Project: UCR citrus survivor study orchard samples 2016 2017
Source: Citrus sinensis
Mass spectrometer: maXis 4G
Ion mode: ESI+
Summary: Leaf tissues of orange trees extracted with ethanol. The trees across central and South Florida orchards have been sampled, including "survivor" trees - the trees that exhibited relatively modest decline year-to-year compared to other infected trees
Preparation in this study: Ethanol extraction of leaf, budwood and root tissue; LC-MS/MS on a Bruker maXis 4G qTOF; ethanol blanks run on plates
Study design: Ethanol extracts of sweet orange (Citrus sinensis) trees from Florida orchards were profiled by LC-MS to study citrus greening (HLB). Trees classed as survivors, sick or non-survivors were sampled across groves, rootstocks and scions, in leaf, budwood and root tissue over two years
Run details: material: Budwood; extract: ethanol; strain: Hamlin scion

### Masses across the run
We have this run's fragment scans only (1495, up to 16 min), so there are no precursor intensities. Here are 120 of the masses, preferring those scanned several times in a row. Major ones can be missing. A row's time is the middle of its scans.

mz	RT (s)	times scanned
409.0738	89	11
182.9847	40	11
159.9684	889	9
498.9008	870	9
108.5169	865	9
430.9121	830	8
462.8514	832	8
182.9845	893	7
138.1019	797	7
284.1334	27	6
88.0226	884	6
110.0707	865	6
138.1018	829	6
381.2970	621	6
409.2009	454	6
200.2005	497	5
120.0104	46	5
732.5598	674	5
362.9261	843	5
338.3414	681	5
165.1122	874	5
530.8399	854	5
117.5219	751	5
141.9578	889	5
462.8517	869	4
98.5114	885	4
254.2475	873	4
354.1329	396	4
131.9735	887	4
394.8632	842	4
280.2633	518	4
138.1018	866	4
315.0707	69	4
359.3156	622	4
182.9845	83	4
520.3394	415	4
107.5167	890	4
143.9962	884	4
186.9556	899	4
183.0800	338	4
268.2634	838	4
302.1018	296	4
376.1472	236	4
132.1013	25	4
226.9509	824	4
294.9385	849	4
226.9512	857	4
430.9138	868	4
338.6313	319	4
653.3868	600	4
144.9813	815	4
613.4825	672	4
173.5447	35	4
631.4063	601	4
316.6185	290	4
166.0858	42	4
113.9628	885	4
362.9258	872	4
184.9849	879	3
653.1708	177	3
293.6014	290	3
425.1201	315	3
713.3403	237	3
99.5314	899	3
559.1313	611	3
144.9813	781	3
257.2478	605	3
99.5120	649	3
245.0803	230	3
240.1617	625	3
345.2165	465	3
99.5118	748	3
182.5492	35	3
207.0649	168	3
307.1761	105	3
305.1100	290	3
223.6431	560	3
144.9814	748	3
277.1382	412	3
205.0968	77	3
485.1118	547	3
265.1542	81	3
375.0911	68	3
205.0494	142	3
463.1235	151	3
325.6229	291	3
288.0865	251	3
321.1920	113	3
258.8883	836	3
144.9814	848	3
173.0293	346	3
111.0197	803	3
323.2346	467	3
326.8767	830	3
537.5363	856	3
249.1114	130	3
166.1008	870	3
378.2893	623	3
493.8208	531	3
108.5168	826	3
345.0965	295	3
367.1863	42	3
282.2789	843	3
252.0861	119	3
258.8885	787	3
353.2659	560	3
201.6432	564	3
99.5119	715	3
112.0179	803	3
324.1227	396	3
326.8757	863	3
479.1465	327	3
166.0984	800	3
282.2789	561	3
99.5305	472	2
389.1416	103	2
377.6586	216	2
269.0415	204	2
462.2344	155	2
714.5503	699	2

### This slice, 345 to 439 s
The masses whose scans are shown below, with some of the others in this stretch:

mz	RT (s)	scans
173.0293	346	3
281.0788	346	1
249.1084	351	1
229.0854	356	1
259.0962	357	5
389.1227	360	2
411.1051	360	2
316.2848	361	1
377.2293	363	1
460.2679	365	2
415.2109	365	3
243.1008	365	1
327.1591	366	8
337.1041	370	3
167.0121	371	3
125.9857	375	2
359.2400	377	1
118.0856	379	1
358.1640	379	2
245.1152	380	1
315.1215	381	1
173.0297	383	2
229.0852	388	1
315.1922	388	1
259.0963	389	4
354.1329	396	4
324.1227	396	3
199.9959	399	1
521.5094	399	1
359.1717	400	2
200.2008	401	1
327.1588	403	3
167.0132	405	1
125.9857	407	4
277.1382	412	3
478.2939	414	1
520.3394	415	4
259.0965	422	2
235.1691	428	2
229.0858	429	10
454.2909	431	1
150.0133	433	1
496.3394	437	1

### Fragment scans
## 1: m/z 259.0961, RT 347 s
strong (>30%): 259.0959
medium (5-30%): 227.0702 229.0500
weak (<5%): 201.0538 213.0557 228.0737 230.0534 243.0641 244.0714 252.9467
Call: Likely formula C15H14O4 ([M+H]+, ion C15H15O4+). Confidence 0.88.
Annotated peaks: m/z 201.0538 C12H9O3+ (C3H6O lost); m/z 213.0557 C13H9O3+ (C2H6O lost); m/z 227.0702 C14H11O3+ (CH4O lost); m/z 229.0500 C13H9O4+ (C2H6 lost); m/z 243.0641 C14H11O4+ (CH4 lost); m/z 259.0959 C15H15O4+ (precursor)
Chance of each structure for C15H14O4 [M+H]+: Xanthoxyletin, COc1c2c(cc3oc(=O)ccc13)OC(C)(C)C=C2 (24%); 5-Methoxyseselin, COc1cc2c(c3oc(=O)ccc13)C=CC(C)(C)O2 (7%); not listed (69%)

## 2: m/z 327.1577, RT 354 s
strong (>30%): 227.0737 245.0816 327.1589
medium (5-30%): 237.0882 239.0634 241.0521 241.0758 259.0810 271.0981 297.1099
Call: Composition C20H23O4+; not identified further. This scan alone may not settle the call.

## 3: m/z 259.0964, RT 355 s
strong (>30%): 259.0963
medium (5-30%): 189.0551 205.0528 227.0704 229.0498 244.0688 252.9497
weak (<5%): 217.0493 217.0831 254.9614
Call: Composition C15H15O4+; not identified further.

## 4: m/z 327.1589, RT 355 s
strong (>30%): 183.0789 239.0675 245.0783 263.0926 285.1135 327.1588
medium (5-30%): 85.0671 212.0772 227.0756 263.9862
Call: Ion formula probably C20H23O4+. Some main peaks are unassigned, so the spectrum may be mixed.

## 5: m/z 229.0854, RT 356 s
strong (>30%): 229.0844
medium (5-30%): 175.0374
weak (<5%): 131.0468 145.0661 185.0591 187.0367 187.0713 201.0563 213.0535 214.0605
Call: Composition C14H13O3+; not identified further. Confidence 1.00. Class: Coumarins and derivatives.
Annotated peaks: m/z 175.0374 C10H7O3+ (C4H6 lost); m/z 185.0591 C12H9O2+ (C2H4O lost); m/z 213.0535 C13H9O3+ (CH4 lost); m/z 229.0844 C14H13O3+ (precursor)
Chance of each structure for C14H12O3 [M+H]+: 2-prop-1-en-2-yl-2,3-dihydrofuro[2,3-g]chromen-6-one, C=C(C)C1Cc2cc3oc(=O)ccc3cc2O1 (14%); angenomalin, C=C(C)C1Cc2c(ccc3ccc(=O)oc23)O1 (13%); not listed (73%)

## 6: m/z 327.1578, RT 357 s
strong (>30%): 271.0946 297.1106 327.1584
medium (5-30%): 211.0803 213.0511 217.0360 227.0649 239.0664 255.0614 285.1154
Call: Ion formula probably C20H23O4+.

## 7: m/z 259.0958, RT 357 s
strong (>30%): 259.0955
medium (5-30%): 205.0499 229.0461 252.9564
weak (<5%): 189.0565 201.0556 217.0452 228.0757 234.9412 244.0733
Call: Ion formula probably C15H15O4+.

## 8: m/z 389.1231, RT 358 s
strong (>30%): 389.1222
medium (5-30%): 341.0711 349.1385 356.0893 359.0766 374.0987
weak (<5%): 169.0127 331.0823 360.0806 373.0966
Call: Likely formula C20H20O8 ([M+H]+, ion C20H21O8+). Confidence 0.91. Class: Flavonoids.
Annotated peaks: m/z 169.0127 C7H5O5+; m/z 331.0823 C17H15O7+ (C3H6O lost); m/z 359.0766 C18H15O8+ (C2H6 lost); m/z 389.1222 C20H21O8+ (precursor)
Chance of each structure for C20H20O8 [M+H]+: 5-Demethylnobiletin, COc1ccc(-c2cc(=O)c3c(O)c(OC)c(OC)c(OC)c3o2)cc1OC (24%); UNII-8YB4C23QVN, COc1ccc(-c2cc(=O)c3c(OC)c(OC)c(O)c(OC)c3o2)cc1OC (12%); COc1ccc(-c2cc(=O)c3c(OC)c(OC)c(OC)c(O)c3o2)cc1OC (3%); not listed (61%)

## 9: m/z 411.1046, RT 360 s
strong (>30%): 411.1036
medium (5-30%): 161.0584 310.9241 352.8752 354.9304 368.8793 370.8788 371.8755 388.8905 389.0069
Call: Comes out with scan 8, and the two masses fit one molecule, C20H20O8, as [M+H]+ there and [M+Na]+ here. So this ion is probably C20H20NaO8+.

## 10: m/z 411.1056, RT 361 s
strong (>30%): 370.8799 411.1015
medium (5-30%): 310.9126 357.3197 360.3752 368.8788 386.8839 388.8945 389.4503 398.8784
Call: Elutes with scan 8, and the two masses fit one molecule, C20H20O8, as [M+H]+ there and [M+Na]+ here. So this ion is probably C20H20NaO8+.

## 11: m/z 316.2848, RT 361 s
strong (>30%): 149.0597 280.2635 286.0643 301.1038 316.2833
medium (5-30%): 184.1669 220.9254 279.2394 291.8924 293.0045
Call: Ion formula probably C18H38NO3+. Some main peaks are unassigned, so the spectrum may be mixed.

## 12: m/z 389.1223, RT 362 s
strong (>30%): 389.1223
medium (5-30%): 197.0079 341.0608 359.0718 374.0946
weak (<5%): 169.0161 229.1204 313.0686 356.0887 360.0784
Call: Likely formula C20H20O8 ([M+H]+, ion C20H21O8+).

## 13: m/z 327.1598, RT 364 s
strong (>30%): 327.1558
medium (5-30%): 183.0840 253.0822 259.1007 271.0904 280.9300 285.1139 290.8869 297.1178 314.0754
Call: Ion formula probably C20H23O4+. Some main peaks are unassigned, so the spectrum may be mixed.

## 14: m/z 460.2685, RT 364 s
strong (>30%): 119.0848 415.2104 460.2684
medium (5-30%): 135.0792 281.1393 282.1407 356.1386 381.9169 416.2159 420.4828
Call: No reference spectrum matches. Candidate ion formulas, none certain: C26H38NO6+ 0.35. Losses from the precursor: C2H7N to 415.2104.

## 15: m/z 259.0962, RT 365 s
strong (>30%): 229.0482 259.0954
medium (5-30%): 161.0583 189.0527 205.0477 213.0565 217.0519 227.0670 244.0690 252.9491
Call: Composition C15H15O4+; not identified further.

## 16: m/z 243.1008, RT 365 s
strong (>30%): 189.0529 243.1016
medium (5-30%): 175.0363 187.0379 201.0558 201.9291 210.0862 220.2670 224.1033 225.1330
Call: Ion formula probably C15H15O3+.

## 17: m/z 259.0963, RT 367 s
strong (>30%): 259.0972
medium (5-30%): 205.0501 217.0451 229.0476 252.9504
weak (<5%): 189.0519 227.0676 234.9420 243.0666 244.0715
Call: Likely formula C15H14O4 ([M+H]+, ion C15H15O4+).

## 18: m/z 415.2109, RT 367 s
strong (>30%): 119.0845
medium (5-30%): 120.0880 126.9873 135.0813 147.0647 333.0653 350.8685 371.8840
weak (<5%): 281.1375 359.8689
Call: Likely formula C24H30O6 ([M+H]+, ion C24H31O6+). Confidence 0.75.
Annotated peaks: m/z 119.0845 C9H11+; m/z 135.0813 C9H11O+; m/z 147.0647 C6H11O4+; m/z 281.1375 C15H21O5+ (C9H10O lost)

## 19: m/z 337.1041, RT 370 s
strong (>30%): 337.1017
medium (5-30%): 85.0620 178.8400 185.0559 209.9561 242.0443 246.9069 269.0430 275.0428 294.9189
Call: Ion formula probably C18H18NaO5+. This ion alone may not settle the call.

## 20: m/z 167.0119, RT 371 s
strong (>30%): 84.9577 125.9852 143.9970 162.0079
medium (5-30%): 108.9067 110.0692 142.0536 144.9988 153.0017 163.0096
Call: Reads as inorganic or metal-containing ion. Confidence 0.80.

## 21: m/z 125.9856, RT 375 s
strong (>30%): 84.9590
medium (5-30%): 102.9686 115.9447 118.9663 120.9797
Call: Probably not a sample metabolite as such: calcium adduct ion, CaC3H4NO2+. Confidence 0.65.

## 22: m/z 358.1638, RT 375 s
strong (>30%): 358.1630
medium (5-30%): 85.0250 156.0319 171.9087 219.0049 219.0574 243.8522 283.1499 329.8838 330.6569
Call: Ion formula probably C20H24NO5+. This scan alone may not settle the call.

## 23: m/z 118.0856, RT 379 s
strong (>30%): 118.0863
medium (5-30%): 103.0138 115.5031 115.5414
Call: Composition C5H12NO2+; not identified further. This scan alone may not settle the call.

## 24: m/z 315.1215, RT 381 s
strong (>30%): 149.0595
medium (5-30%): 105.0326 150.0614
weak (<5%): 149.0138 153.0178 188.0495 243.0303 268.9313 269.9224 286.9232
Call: Likely formula C18H18O5 ([M+H]+, ion C18H19O5+). This scan alone may not settle the call. Confidence 0.76.
Annotated peaks: m/z 105.0326 C7H5O+; m/z 149.0595 C9H9O2+ (C9H10O3 lost)
Chance of each structure for C18H18O5 [M+H]+: Diethylene glycol dibenzoate, O=C(OCCOCCOC(=O)c1ccccc1)c1ccccc1 (31%); not listed (69%)

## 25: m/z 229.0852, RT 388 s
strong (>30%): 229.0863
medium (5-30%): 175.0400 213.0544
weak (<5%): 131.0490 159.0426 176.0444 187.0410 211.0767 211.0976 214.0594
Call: Composition C14H13O3+; not identified further.

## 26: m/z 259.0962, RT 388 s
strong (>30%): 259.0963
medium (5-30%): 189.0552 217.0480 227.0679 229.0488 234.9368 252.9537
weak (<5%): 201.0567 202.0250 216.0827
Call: Composition C15H15O4+; not identified further.

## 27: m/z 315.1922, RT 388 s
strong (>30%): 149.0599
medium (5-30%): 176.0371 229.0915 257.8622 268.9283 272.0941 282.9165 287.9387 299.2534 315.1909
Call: Ion formula probably C20H27O3+. This scan alone may not settle the call. Confidence 0.77.
Annotated peaks: m/z 149.0599 C9H9O2+ (C11H18O lost)
Chance of each structure for C20H26O3 [M+H]+: Estradiol acetate, CC(=O)Oc1ccc2c(c1)CCC1C2CCC2(C)C(O)CCC12 (15%); not listed (85%)

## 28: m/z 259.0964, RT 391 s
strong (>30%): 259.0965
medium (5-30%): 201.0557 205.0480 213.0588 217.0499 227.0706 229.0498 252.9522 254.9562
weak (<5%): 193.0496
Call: Composition C15H15O4+; not identified further. Confidence 1.00.
Annotated peaks: m/z 193.0496 C10H9O4+ (C5H6 lost); m/z 201.0557 C12H9O3+ (C3H6O lost); m/z 205.0480 C11H9O4+ (C4H6 lost); m/z 217.0499 C12H9O4+ (C3H6 lost); m/z 227.0706 C14H11O3+ (CH4O lost); m/z 229.0498 C13H9O4+ (C2H6 lost); m/z 259.0965 C15H15O4+ (precursor)
Chance of each structure for C15H14O4 [M+H]+: 5-Methoxyseselin, COc1cc2c(c3oc(=O)ccc13)C=CC(C)(C)O2 (20%); 4-methoxy-8,8-dimethylpyrano[2,3-f]chromen-2-one, COc1cc(=O)oc2c3c(ccc12)OC(C)(C)C=C3 (7%); Xanthoxyletin, COc1c2c(cc3oc(=O)ccc13)OC(C)(C)C=C2 (5%); not listed (68%)

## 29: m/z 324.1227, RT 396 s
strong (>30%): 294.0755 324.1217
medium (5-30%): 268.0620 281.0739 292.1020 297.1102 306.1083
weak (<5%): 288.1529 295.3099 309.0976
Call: Composition C19H18NO4+; not identified further. Confidence 0.93.
Annotated peaks: m/z 268.0620 C15H10NO4+ (C4H8 lost); m/z 294.0755 C17H12NO4+ (C2H6 lost); m/z 297.1102 C18H17O4+ (HCN lost); m/z 324.1217 C19H18NO4+ (precursor)

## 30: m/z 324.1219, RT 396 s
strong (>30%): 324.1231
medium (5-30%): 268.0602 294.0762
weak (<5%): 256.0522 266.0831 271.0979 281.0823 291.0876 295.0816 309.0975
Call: Ion formula probably C19H18NO4+. Confidence 0.87.
Annotated peaks: m/z 266.0831 C16H12NO3+ (C3H6O lost); m/z 268.0602 C15H10NO4+ (C4H8 lost); m/z 271.0979 C16H15O4+ (C3H3N lost); m/z 281.0823 C17H13O4+ (C2H5N lost); m/z 294.0762 C17H12NO4+ (C2H6 lost); m/z 324.1231 C19H18NO4+ (precursor)

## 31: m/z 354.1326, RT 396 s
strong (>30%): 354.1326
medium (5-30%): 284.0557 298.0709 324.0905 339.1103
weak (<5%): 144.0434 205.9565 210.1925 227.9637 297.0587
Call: Composition C20H20NO5+; not identified further. This scan alone may not settle the call.

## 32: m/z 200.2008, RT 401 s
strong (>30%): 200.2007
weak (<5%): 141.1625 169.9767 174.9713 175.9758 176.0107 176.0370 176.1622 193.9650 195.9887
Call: Ion formula probably C12H26NO+.

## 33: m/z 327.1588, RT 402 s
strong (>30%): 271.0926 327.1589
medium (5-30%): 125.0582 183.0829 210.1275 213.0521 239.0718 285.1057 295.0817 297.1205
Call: Ion formula probably C20H23O4+.

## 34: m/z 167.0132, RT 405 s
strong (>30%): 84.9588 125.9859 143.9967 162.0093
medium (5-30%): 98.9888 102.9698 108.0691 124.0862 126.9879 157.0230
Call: Reads as inorganic or metal-containing ion. Confidence 0.80.

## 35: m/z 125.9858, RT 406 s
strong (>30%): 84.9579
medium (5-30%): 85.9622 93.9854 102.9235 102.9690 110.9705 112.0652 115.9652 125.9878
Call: Probably not a sample metabolite as such: calcium adduct ion, CaC3H4NO2+. Confidence 0.65.

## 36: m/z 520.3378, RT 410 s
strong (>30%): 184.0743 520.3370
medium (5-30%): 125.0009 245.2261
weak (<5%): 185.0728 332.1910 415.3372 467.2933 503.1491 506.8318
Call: A weak lead: LPC 18:2, C26H50NO7P, [M+H]+. This scan alone may not settle the call. Confidence 0.54.
Annotated peaks: m/z 125.0009 C2H6O4P+; m/z 245.2261 C18H29+; m/z 520.3370 C26H51NO7P+ (precursor)

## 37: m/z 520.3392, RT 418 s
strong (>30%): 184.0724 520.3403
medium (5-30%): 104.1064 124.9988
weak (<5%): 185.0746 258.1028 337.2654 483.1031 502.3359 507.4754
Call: LPC 18:2, C26H50NO7P, [M+H]+; lysophosphatidylcholine by its class-specific fragments.
Annotated peaks: m/z 104.1064 C5H14NO+; m/z 124.9988 C2H6O4P+; m/z 184.0724 C5H15NO4P+; m/z 520.3403 C26H51NO7P+ (precursor)

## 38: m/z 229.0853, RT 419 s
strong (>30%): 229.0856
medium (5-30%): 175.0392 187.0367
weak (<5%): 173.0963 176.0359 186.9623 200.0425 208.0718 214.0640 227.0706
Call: Composition C14H13O3+; not identified further. Confidence 0.94.
Annotated peaks: m/z 173.0963 C12H13O+ (C2O2 lost); m/z 175.0392 C10H7O3+ (C4H6 lost); m/z 229.0856 C14H13O3+ (precursor)

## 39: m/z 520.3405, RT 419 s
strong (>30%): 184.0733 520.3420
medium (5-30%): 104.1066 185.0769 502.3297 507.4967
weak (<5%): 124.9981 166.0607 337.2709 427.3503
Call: lysophosphatidylcholine; LPC 18:2; C26H50NO7P; [M+H]+. Double-bond position and branching are not determined.
Annotated peaks: m/z 104.1066 C5H14NO+; m/z 184.0733 C5H15NO4P+; m/z 337.2709 C21H37O3+ (C5H14NO4P lost); m/z 502.3297 C26H49NO6P+ (H2O lost); m/z 520.3420 C26H51NO7P+ (precursor)

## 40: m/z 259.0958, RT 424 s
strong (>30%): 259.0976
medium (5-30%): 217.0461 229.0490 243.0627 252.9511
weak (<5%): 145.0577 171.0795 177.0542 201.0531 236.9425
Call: Likely formula C15H14O4 ([M+H]+, ion C15H15O4+).

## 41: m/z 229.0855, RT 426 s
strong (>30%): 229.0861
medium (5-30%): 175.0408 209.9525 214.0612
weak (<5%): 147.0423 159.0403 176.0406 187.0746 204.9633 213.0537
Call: Composition C14H13O3+; not identified further.

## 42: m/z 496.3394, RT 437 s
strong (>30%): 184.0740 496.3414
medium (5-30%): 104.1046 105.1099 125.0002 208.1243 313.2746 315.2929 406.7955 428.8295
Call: Composition C24H51NO7P+; not identified further. Confidence 1.00. Class: Glycerophospholipids.
Annotated peaks: m/z 125.0002 C2H6O4P+; m/z 313.2746 C19H37O3+ (C5H14NO4P lost); m/z 496.3414 C24H51NO7P+ (precursor)

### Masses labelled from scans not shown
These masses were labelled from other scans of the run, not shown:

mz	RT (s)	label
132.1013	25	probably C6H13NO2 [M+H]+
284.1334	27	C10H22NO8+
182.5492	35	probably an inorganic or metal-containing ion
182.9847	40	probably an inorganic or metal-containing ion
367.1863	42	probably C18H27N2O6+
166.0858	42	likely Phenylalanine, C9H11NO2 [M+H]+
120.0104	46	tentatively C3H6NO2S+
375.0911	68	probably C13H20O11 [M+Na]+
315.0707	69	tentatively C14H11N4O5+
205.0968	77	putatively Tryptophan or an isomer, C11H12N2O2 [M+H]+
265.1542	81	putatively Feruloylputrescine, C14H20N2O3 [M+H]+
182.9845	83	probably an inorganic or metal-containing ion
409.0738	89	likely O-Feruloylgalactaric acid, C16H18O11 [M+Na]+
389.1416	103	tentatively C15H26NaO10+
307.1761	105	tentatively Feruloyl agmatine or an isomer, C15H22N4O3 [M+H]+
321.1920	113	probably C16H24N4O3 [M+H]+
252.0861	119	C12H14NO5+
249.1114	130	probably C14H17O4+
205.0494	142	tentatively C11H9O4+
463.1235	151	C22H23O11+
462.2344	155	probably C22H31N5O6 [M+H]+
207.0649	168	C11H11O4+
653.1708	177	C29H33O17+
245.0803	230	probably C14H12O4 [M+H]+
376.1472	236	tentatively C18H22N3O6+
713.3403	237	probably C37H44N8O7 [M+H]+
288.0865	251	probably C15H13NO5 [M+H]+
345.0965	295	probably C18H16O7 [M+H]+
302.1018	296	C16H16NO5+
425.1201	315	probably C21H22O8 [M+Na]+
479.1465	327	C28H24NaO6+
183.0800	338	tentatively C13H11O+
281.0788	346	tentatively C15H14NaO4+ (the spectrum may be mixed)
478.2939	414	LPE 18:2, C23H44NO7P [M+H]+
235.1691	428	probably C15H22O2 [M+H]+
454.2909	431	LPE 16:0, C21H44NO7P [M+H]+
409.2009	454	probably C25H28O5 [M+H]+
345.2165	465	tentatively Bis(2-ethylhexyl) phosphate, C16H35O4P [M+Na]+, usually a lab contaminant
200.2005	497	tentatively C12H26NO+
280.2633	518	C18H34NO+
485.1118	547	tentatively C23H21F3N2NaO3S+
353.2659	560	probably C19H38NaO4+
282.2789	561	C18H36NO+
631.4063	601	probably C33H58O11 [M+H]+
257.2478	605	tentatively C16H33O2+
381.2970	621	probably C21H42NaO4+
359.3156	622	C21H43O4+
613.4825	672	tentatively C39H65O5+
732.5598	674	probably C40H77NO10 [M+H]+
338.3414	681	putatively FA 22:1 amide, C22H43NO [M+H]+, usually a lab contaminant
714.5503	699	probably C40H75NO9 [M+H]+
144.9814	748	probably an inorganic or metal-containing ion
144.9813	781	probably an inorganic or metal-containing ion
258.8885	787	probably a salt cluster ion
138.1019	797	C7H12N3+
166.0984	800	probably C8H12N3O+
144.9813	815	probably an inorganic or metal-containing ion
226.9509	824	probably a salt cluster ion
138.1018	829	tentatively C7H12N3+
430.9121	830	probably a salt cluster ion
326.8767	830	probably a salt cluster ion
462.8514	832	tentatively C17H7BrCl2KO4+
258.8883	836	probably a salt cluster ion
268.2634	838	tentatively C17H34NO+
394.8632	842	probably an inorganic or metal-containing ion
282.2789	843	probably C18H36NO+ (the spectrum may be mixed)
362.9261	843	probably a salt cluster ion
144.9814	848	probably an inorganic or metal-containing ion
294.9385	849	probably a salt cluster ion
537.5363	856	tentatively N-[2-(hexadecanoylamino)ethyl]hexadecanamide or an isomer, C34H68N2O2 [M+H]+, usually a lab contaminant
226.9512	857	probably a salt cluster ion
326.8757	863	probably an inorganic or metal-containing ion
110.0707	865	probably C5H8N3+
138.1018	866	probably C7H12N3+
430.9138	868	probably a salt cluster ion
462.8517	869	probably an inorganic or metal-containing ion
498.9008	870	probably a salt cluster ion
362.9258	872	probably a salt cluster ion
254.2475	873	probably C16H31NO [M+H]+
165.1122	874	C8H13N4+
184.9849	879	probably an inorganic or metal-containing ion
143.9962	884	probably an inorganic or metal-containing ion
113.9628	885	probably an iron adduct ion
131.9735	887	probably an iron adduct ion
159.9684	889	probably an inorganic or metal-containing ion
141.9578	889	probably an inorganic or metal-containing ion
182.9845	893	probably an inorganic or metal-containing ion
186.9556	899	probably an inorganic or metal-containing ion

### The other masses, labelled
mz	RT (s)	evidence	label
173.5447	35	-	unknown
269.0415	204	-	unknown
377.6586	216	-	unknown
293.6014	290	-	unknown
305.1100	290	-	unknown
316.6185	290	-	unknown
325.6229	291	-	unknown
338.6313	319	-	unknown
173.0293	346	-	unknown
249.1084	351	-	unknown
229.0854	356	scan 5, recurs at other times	C14H13O3+ (perhaps background, or a peak's tail)
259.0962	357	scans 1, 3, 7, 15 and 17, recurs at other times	probably C15H14O4 [M+H]+ (perhaps background, or a peak's tail)
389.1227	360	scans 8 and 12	probably C20H20O8 [M+H]+
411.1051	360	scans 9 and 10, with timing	probably [M+Na]+ of the molecule that gives 389.1227 (C20H20O8)
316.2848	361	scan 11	tentatively C18H38NO3+ (the spectrum may be mixed)
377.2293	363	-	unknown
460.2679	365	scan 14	unknown
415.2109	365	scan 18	probably C24H30O6 [M+H]+
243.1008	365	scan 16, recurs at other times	tentatively C15H15O3+ (perhaps background, or a peak's tail)
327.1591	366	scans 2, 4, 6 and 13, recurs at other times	probably C20H23O4+ (perhaps background, or a peak's tail)
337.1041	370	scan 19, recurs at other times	tentatively C18H18NaO5+ (perhaps background, or a peak's tail)
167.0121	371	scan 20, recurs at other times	probably an inorganic or metal-containing ion (perhaps background, or a peak's tail)
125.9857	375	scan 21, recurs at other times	probably a calcium adduct ion (perhaps background, or a peak's tail)
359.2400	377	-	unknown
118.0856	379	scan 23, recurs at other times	probably C5H12NO2+ (perhaps background, or a peak's tail)
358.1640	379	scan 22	tentatively C20H24NO5+
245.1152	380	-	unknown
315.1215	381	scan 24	probably C18H18O5 [M+H]+
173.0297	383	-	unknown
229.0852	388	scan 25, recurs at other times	probably C14H13O3+ (perhaps background, or a peak's tail)
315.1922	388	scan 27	tentatively C20H27O3+
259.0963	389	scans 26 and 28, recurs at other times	probably C15H15O4+ (perhaps background, or a peak's tail)
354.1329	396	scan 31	probably C20H20NO5+
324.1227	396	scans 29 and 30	C19H18NO4+
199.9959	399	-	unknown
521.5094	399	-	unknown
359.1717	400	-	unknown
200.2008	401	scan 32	tentatively C12H26NO+
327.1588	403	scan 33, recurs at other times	tentatively C20H23O4+ (perhaps background, or a peak's tail)
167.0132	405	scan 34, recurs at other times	probably an inorganic or metal-containing ion (perhaps background, or a peak's tail)
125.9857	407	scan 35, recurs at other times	probably a calcium adduct ion (perhaps background, or a peak's tail)
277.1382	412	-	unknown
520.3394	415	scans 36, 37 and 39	LPC 18:2, C26H50NO7P [M+H]+
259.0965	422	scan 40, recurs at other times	probably C15H14O4 [M+H]+ (perhaps background, or a peak's tail)
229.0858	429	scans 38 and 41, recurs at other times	C14H13O3+ (perhaps background, or a peak's tail)
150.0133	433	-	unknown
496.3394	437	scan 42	C24H51NO7P+
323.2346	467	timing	probably [M+H]+ of the molecule that gives 345.2165 (tentatively Bis(2-ethylhexyl) phosphate), usually a lab contaminant
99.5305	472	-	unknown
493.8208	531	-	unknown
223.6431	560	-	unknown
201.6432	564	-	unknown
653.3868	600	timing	probably [M+Na]+ of the molecule that gives 631.4063 (C33H58O11)
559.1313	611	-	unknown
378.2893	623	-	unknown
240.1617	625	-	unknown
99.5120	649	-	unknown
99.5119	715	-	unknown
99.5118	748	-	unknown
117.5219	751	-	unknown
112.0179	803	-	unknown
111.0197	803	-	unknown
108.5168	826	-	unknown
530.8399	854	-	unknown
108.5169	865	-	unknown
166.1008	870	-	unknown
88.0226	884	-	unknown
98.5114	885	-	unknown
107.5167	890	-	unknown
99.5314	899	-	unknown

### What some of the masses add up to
- At 360 s, 2 masses probably come from one molecule, C20H20O8: 389.1227 [M+H]+ and 411.1051 [M+Na]+.
- At 465 s, 2 masses probably come from one molecule, tentatively Bis(2-ethylhexyl) phosphate (C16H35O4P), usually a lab contaminant: 345.2165 [M+Na]+ and 323.2346 [M+H]+.
- At 601 s, 2 masses probably come from one molecule, C33H58O11: 631.4063 [M+H]+ and 653.3868 [M+Na]+.